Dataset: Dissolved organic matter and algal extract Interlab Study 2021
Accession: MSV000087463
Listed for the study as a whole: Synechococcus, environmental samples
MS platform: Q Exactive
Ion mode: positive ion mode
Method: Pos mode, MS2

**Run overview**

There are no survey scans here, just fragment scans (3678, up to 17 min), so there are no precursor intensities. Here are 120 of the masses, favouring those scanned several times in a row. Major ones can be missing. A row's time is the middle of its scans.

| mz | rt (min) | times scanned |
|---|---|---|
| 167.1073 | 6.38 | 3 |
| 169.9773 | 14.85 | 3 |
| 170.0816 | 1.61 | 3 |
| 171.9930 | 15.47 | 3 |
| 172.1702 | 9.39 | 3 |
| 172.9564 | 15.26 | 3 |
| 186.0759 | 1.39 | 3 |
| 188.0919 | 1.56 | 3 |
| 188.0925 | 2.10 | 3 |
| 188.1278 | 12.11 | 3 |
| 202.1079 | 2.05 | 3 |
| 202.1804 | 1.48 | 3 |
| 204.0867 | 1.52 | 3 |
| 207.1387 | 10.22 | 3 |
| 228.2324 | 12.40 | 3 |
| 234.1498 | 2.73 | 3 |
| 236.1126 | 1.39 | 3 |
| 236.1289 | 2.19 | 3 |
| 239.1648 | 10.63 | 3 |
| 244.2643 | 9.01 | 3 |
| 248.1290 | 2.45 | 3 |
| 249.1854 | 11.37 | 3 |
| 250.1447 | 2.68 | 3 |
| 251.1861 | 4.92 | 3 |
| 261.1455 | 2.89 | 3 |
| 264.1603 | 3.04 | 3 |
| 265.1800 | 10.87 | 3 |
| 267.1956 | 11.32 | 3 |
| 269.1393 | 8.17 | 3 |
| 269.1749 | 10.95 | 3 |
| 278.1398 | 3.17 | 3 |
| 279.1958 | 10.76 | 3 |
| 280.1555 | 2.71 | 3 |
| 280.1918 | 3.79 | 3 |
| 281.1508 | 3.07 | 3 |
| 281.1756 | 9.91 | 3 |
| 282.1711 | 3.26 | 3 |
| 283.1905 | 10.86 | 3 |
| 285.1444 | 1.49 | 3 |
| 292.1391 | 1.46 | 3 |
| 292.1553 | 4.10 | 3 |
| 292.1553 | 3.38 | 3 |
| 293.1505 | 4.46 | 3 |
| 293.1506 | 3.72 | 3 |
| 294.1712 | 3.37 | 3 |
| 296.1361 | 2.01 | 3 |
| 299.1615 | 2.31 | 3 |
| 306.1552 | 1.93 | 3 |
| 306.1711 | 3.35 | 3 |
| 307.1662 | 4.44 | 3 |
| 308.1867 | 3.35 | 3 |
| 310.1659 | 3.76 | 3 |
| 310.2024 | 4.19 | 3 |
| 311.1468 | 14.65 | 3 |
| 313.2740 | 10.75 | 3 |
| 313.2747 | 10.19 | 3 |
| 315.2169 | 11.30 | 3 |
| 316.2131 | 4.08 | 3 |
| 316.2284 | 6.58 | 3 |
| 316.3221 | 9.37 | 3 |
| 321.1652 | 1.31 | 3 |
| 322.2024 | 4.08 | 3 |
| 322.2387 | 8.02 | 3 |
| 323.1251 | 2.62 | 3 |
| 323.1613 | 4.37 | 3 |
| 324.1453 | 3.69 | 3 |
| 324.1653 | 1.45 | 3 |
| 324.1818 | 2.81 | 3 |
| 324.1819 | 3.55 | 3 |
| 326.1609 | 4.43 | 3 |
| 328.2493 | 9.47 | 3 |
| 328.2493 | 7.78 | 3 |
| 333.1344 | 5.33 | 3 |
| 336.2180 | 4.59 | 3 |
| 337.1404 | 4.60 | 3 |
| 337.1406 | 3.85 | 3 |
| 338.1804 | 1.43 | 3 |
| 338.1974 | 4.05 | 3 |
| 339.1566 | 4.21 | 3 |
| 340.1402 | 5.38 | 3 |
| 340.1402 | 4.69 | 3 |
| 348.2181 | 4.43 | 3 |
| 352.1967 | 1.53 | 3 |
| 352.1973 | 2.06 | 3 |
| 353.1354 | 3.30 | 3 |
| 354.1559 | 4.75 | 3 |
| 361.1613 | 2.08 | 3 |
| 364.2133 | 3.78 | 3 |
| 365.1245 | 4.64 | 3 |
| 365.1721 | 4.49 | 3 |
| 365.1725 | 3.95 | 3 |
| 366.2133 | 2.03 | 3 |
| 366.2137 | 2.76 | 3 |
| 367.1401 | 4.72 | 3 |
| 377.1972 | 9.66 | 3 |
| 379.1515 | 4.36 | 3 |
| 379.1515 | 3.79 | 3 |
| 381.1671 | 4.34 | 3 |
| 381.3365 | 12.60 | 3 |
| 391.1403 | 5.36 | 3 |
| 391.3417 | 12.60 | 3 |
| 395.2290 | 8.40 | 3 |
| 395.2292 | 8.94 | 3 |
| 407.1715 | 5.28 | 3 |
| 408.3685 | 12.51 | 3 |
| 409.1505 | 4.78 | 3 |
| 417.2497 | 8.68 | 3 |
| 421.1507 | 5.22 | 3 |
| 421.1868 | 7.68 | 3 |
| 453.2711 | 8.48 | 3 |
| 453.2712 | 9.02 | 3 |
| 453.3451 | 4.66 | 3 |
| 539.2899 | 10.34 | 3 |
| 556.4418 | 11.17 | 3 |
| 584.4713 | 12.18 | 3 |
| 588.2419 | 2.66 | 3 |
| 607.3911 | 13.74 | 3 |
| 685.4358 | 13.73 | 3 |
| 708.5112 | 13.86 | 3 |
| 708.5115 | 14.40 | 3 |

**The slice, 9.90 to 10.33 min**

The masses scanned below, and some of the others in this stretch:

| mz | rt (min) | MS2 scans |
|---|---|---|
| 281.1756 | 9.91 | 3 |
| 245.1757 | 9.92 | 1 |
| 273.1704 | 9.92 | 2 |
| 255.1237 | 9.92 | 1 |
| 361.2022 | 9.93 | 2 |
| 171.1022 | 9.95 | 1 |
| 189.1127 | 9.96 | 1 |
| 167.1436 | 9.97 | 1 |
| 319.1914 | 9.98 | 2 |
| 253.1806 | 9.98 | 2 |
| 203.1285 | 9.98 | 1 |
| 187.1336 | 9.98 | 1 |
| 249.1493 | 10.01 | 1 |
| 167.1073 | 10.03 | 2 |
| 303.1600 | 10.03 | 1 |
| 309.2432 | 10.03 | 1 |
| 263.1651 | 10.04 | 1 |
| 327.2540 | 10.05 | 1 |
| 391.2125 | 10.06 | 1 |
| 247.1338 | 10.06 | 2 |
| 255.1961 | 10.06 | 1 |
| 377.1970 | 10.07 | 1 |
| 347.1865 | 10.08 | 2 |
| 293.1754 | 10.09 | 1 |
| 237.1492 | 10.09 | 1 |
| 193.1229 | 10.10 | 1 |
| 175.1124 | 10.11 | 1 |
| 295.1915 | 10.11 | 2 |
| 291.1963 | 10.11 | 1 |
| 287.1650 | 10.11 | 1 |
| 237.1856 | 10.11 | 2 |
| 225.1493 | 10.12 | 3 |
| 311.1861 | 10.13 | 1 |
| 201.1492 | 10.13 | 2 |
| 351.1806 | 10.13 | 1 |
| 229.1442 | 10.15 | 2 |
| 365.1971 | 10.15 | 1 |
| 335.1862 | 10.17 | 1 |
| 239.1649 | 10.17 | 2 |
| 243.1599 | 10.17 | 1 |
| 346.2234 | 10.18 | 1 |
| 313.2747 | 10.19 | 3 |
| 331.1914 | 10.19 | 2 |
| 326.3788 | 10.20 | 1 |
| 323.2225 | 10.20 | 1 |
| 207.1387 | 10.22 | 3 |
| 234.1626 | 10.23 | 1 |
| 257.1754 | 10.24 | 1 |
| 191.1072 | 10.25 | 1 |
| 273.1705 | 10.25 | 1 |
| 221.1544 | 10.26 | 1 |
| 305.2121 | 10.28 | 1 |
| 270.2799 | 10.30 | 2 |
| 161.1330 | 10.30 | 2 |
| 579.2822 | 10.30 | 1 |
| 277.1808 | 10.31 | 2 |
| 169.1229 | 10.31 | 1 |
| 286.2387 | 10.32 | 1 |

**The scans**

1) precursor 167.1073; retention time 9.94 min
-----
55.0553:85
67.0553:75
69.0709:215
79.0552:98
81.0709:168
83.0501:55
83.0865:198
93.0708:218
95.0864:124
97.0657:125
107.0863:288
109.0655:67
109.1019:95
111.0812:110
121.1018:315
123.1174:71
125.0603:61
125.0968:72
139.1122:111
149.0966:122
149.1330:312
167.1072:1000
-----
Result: Fragments: 107.0863 C8H11+, 93.0708 C7H9+, 69.0709 C5H9+. The ion is C10H15O2+.

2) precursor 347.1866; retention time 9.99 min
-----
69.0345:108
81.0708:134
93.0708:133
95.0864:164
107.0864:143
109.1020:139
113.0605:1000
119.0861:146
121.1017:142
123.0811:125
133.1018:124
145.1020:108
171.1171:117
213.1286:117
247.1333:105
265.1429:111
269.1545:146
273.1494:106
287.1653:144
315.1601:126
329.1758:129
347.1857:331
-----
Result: The ion is C20H27O5+.

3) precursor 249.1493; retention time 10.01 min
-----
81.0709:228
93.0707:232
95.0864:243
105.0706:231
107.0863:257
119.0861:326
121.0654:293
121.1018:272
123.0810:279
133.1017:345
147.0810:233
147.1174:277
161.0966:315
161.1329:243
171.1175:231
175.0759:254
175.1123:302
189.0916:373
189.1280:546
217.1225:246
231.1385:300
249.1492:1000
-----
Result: Assigned ions: 189.1280 C13H17O+, 189.0916 C12H13O2+, 119.0861 C9H11+. The ion is C15H21O3+.

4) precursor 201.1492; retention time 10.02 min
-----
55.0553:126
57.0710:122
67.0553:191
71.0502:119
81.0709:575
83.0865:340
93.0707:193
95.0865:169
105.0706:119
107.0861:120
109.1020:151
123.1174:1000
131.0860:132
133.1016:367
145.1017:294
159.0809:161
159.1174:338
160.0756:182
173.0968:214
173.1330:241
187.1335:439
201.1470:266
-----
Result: Ion C11H21O3+, likely [M+H]+ of C11H20O3; structure open.
Ranked candidates for C11H20O3 [M+H]+: 0.43 Methyl 9-oxodecanoate, COC(=O)CCCCCCCC(C)=O | 0.05 methyl (2S,4S,6R)-2,4,6-trimethyl-7-oxoheptanoate, COC(=O)C(C)CC(C)CC(C)C=O | 0.52 none of these

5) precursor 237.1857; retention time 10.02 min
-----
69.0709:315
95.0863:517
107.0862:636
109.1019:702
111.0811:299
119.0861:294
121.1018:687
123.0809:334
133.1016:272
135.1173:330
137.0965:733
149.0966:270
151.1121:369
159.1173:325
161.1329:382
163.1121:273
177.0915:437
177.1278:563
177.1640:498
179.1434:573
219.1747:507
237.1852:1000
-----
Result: The ion is C15H25O2+. Likely class: Prenol lipids.

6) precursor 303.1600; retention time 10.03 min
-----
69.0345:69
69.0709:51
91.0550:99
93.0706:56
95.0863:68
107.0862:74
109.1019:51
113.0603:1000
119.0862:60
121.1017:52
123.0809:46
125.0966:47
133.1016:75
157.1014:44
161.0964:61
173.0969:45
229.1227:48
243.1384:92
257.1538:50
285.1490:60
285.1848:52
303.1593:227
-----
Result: Fragments: 243.1384 C16H19O2+, 113.0603 C6H9O2+, 107.0862 C8H11+, 91.0550 C7H7+. The ion is C18H23O4+.

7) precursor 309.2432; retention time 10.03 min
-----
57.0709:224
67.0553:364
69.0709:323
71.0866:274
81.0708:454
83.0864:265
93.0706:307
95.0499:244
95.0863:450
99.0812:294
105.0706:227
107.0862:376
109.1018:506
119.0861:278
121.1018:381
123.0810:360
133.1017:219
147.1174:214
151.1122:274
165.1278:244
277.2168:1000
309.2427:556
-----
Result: Assigned ions: 277.2168 C18H29O2+, 109.1018 C8H13+, 81.0708 C6H9+. The ion is C19H33O3+.

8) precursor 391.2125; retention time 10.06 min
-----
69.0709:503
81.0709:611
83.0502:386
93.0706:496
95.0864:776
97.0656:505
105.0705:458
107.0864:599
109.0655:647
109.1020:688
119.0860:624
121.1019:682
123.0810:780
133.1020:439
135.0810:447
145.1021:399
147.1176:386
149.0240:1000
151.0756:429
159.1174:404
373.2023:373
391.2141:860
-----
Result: Ion C22H31O6+, likely [M+H]+ of C22H30O6; structure open.

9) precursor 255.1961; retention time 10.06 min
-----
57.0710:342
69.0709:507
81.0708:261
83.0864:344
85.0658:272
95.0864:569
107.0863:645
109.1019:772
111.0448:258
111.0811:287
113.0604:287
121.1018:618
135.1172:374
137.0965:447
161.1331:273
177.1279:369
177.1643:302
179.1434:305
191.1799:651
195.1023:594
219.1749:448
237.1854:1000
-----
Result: Assigned ions: 237.1854 C15H25O2+, 191.1799 C14H23+, 109.1019 C8H13+, 107.0863 C8H11+. The ion is C15H27O3+.

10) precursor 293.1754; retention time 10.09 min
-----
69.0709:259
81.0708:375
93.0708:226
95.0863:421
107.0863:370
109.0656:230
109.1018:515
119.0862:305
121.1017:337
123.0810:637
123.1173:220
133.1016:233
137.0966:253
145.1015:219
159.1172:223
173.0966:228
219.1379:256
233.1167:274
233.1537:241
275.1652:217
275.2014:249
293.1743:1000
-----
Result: Assigned ions: 233.1167 C14H17O3+, 119.0862 C9H11+, 109.1018 C8H13+, 107.0863 C8H11+, 95.0863 C7H11+, 81.0708 C6H9+. The ion is C17H25O4+.

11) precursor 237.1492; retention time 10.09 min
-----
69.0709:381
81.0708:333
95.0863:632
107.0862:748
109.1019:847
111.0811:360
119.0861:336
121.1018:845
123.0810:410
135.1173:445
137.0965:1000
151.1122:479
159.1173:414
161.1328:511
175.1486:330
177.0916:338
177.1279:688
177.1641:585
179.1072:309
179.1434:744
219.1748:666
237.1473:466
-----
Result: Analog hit: Eremofortin B | C=C(C)C1CC2(C)C(=CC1=O)C1OC1C(O)C2C | [M+H]+ | delta -12.0000 | -C. (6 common, 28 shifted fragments) Formula C14H20O3, [M+H]+. The link is tentative.

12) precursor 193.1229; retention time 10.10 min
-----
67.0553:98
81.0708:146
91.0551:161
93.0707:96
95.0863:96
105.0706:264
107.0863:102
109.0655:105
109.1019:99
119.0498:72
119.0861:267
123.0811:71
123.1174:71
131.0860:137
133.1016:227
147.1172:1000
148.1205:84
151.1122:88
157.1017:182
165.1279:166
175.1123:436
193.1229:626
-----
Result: Fragment formulas: 175.1123 C12H15O+, 165.1279 C11H17O+, 157.1017 C12H13+, 147.1172 C11H15+, 119.0861 C9H11+, 105.0706 C8H9+. The ion is C12H17O2+.

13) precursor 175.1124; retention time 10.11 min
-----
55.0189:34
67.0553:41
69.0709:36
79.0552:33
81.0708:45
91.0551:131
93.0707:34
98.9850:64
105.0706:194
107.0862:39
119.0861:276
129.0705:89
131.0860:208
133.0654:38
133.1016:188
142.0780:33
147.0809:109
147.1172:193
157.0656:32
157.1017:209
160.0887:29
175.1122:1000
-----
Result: Fragment formulas: 157.1017 C12H13+, 147.1172 C11H15+, 131.0860 C10H11+, 119.0861 C9H11+, 105.0706 C8H9+, 91.0551 C7H7+. The ion is C12H15O+. Possibly formed in the source.

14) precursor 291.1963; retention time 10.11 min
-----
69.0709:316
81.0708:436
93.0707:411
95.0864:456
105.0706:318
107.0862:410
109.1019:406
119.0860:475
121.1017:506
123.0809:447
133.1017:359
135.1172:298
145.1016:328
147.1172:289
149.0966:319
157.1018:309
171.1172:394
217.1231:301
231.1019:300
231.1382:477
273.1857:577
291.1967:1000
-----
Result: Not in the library, but it fragments like 1,7,7-Trimethyl-1,2,3,3a,5a,6,7,8-Octahydrocyclopenta[c]pentalene-4-Carboxylic Acid (CC1CCC2C(C(=O)O)=CC3CC(C)(C)CC132) offset by +56.0262 = +C3H4O. (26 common, 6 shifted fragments) That gives C18H26O3 ([M+H]+). The scaffold is a hypothesis.

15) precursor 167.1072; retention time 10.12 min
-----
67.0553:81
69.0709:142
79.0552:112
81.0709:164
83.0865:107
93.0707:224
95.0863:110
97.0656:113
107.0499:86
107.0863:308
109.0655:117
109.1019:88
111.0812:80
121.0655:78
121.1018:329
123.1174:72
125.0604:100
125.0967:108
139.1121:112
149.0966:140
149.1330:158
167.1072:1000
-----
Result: The ion is C10H15O2+.

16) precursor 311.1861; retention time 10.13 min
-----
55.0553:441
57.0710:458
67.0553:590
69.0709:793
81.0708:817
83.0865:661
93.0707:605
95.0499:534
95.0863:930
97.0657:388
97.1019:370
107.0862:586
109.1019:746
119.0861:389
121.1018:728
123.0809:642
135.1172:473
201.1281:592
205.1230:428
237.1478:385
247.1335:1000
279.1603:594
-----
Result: Fragment formulas: 247.1335 C15H19O3+, 95.0863 C7H11+. The ion is C17H27O5+.

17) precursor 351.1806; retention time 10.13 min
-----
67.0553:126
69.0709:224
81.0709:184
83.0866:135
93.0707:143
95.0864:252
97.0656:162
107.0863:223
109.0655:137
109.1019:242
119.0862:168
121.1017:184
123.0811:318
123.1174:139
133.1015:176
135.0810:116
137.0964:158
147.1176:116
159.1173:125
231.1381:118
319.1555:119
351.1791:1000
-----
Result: The ion is C19H27O6+. Another ion of the same compound would help confirm this.

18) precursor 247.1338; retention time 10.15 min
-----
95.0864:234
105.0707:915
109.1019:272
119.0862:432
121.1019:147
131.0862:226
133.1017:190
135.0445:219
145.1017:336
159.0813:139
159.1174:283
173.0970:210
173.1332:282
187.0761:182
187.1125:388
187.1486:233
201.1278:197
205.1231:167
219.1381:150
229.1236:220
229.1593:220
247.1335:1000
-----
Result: Peaks explained: 187.1125 C13H15O+, 145.1017 C11H13+, 119.0862 C9H11+, 105.0707 C8H9+. The ion is C15H19O3+.

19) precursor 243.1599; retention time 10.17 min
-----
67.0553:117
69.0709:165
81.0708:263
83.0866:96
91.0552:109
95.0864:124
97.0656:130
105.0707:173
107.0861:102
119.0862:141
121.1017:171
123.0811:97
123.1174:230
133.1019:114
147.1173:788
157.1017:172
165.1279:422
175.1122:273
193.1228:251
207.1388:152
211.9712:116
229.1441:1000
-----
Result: Fragment formulas: 229.1441 C12H21O4+, 165.1279 C11H17O+, 147.1173 C11H15+. A weak lead: FA 12:2;O2 methyl ester, C13H22O4, [M+H]+.

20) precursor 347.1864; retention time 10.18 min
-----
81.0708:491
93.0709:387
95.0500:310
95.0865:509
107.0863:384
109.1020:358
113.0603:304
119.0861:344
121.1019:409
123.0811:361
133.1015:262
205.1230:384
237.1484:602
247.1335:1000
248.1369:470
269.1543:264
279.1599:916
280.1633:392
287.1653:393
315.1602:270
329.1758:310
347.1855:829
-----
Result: Assigned product ions: 279.1599 C16H23O4+, 247.1335 C15H19O3+. The ion is C20H27O5+.

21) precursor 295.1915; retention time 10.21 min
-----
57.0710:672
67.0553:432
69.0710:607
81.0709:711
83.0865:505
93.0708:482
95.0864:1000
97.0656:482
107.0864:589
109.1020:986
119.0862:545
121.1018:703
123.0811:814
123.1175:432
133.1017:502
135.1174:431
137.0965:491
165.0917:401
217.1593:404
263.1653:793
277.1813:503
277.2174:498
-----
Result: The ion is C17H27O4+.

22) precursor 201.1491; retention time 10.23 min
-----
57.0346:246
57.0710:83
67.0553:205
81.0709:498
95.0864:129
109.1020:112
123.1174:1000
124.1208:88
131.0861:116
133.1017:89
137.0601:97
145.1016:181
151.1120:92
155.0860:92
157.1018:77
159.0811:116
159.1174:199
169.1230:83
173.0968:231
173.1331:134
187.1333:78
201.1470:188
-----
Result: Ion C11H21O3+, likely [M+H]+ of C11H20O3; structure open.

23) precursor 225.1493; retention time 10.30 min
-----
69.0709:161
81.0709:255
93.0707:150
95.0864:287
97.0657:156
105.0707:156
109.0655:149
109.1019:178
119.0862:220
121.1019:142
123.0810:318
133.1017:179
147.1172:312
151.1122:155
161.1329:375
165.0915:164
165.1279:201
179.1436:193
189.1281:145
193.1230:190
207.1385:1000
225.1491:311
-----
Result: Elutes with scan 19, and the two masses fit one molecule, C13H22O4, as [M+H]+ there and [M+H-H2O]+ here. The ion is then C13H21O3+.

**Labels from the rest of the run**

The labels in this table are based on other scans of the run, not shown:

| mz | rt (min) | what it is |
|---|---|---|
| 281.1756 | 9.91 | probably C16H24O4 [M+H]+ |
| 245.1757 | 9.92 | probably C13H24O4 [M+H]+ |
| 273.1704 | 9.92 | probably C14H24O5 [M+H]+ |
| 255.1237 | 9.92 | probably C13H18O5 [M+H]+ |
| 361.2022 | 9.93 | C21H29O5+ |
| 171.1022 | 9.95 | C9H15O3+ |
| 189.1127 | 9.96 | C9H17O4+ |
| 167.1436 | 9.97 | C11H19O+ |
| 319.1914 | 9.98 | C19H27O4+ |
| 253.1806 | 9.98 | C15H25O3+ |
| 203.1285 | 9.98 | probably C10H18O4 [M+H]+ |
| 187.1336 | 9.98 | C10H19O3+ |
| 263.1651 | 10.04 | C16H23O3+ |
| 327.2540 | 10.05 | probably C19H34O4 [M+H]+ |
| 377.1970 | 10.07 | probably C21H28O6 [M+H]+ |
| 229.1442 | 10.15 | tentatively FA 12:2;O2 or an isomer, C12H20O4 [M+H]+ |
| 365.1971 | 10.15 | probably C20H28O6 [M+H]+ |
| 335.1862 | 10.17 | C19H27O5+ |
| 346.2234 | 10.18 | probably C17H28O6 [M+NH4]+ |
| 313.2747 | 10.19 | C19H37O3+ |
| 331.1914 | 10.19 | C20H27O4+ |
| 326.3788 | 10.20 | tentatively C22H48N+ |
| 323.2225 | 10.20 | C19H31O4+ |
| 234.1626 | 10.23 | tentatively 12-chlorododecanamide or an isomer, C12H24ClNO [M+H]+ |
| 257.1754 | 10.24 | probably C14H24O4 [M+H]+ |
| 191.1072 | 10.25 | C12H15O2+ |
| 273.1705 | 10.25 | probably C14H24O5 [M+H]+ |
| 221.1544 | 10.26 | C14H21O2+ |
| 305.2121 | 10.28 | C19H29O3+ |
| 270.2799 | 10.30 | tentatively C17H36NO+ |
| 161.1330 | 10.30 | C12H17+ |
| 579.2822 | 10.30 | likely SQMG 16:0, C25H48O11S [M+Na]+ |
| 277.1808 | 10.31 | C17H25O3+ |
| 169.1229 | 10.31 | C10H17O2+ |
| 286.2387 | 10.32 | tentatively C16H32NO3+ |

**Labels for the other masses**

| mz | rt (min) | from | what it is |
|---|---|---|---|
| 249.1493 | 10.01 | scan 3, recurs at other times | C15H21O3+ (perhaps background, or a peak's tail) |
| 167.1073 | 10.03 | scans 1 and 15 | C10H15O2+ |
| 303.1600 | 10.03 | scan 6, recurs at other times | C18H23O4+ (perhaps background, or a peak's tail) |
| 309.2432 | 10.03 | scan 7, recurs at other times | C19H33O3+ (perhaps background, or a peak's tail) |
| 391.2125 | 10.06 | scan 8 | probably C22H30O6 [M+H]+ |
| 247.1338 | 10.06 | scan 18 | C15H19O3+ |
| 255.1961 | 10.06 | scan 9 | C15H27O3+ |
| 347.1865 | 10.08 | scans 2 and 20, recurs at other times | C20H27O5+ (perhaps background, or a peak's tail) |
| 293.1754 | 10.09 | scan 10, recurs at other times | C17H25O4+ (perhaps background, or a peak's tail) |
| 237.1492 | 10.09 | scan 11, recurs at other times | probably C14H20O3 [M+H]+ (perhaps background, or a peak's tail) |
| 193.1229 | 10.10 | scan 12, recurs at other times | C12H17O2+ (perhaps background, or a peak's tail) |
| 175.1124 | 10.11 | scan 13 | C12H15O+ |
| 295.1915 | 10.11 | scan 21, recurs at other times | C17H27O4+ (perhaps background, or a peak's tail) |
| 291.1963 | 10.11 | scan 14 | probably C18H26O3 [M+H]+ |
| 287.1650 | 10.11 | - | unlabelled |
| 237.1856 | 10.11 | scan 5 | C15H25O2+ |
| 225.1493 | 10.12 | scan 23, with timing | probably [M+H-H2O]+ of the molecule that gives 243.1599 (tentatively FA 12:2;O2 methyl ester) |
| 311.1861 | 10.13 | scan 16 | C17H27O5+ |
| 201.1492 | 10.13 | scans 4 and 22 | probably C11H20O3 [M+H]+ |
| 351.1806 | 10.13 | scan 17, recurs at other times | probably C19H27O6+ (perhaps background, or a peak's tail) |
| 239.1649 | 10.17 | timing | probably [M+H-H2O]+ of the molecule that gives 257.1754 (C14H24O4) |
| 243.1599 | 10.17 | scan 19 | tentatively FA 12:2;O2 methyl ester, C13H22O4 [M+H]+ |
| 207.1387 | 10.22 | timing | probably [M+H-2H2O]+ of the molecule that gives 243.1599 (tentatively FA 12:2;O2 methyl ester) |

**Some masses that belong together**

- At 10.17 min, 3 masses probably come from one molecule, tentatively FA 12:2;O2 methyl ester (C13H22O4): 243.1599 [M+H]+, 225.1493 [M+H-H2O]+ and 207.1387 [M+H-2H2O]+.
- At 10.24 min, 2 masses probably come from one molecule, C14H24O4: 257.1754 [M+H]+ and 239.1649 [M+H-H2O]+.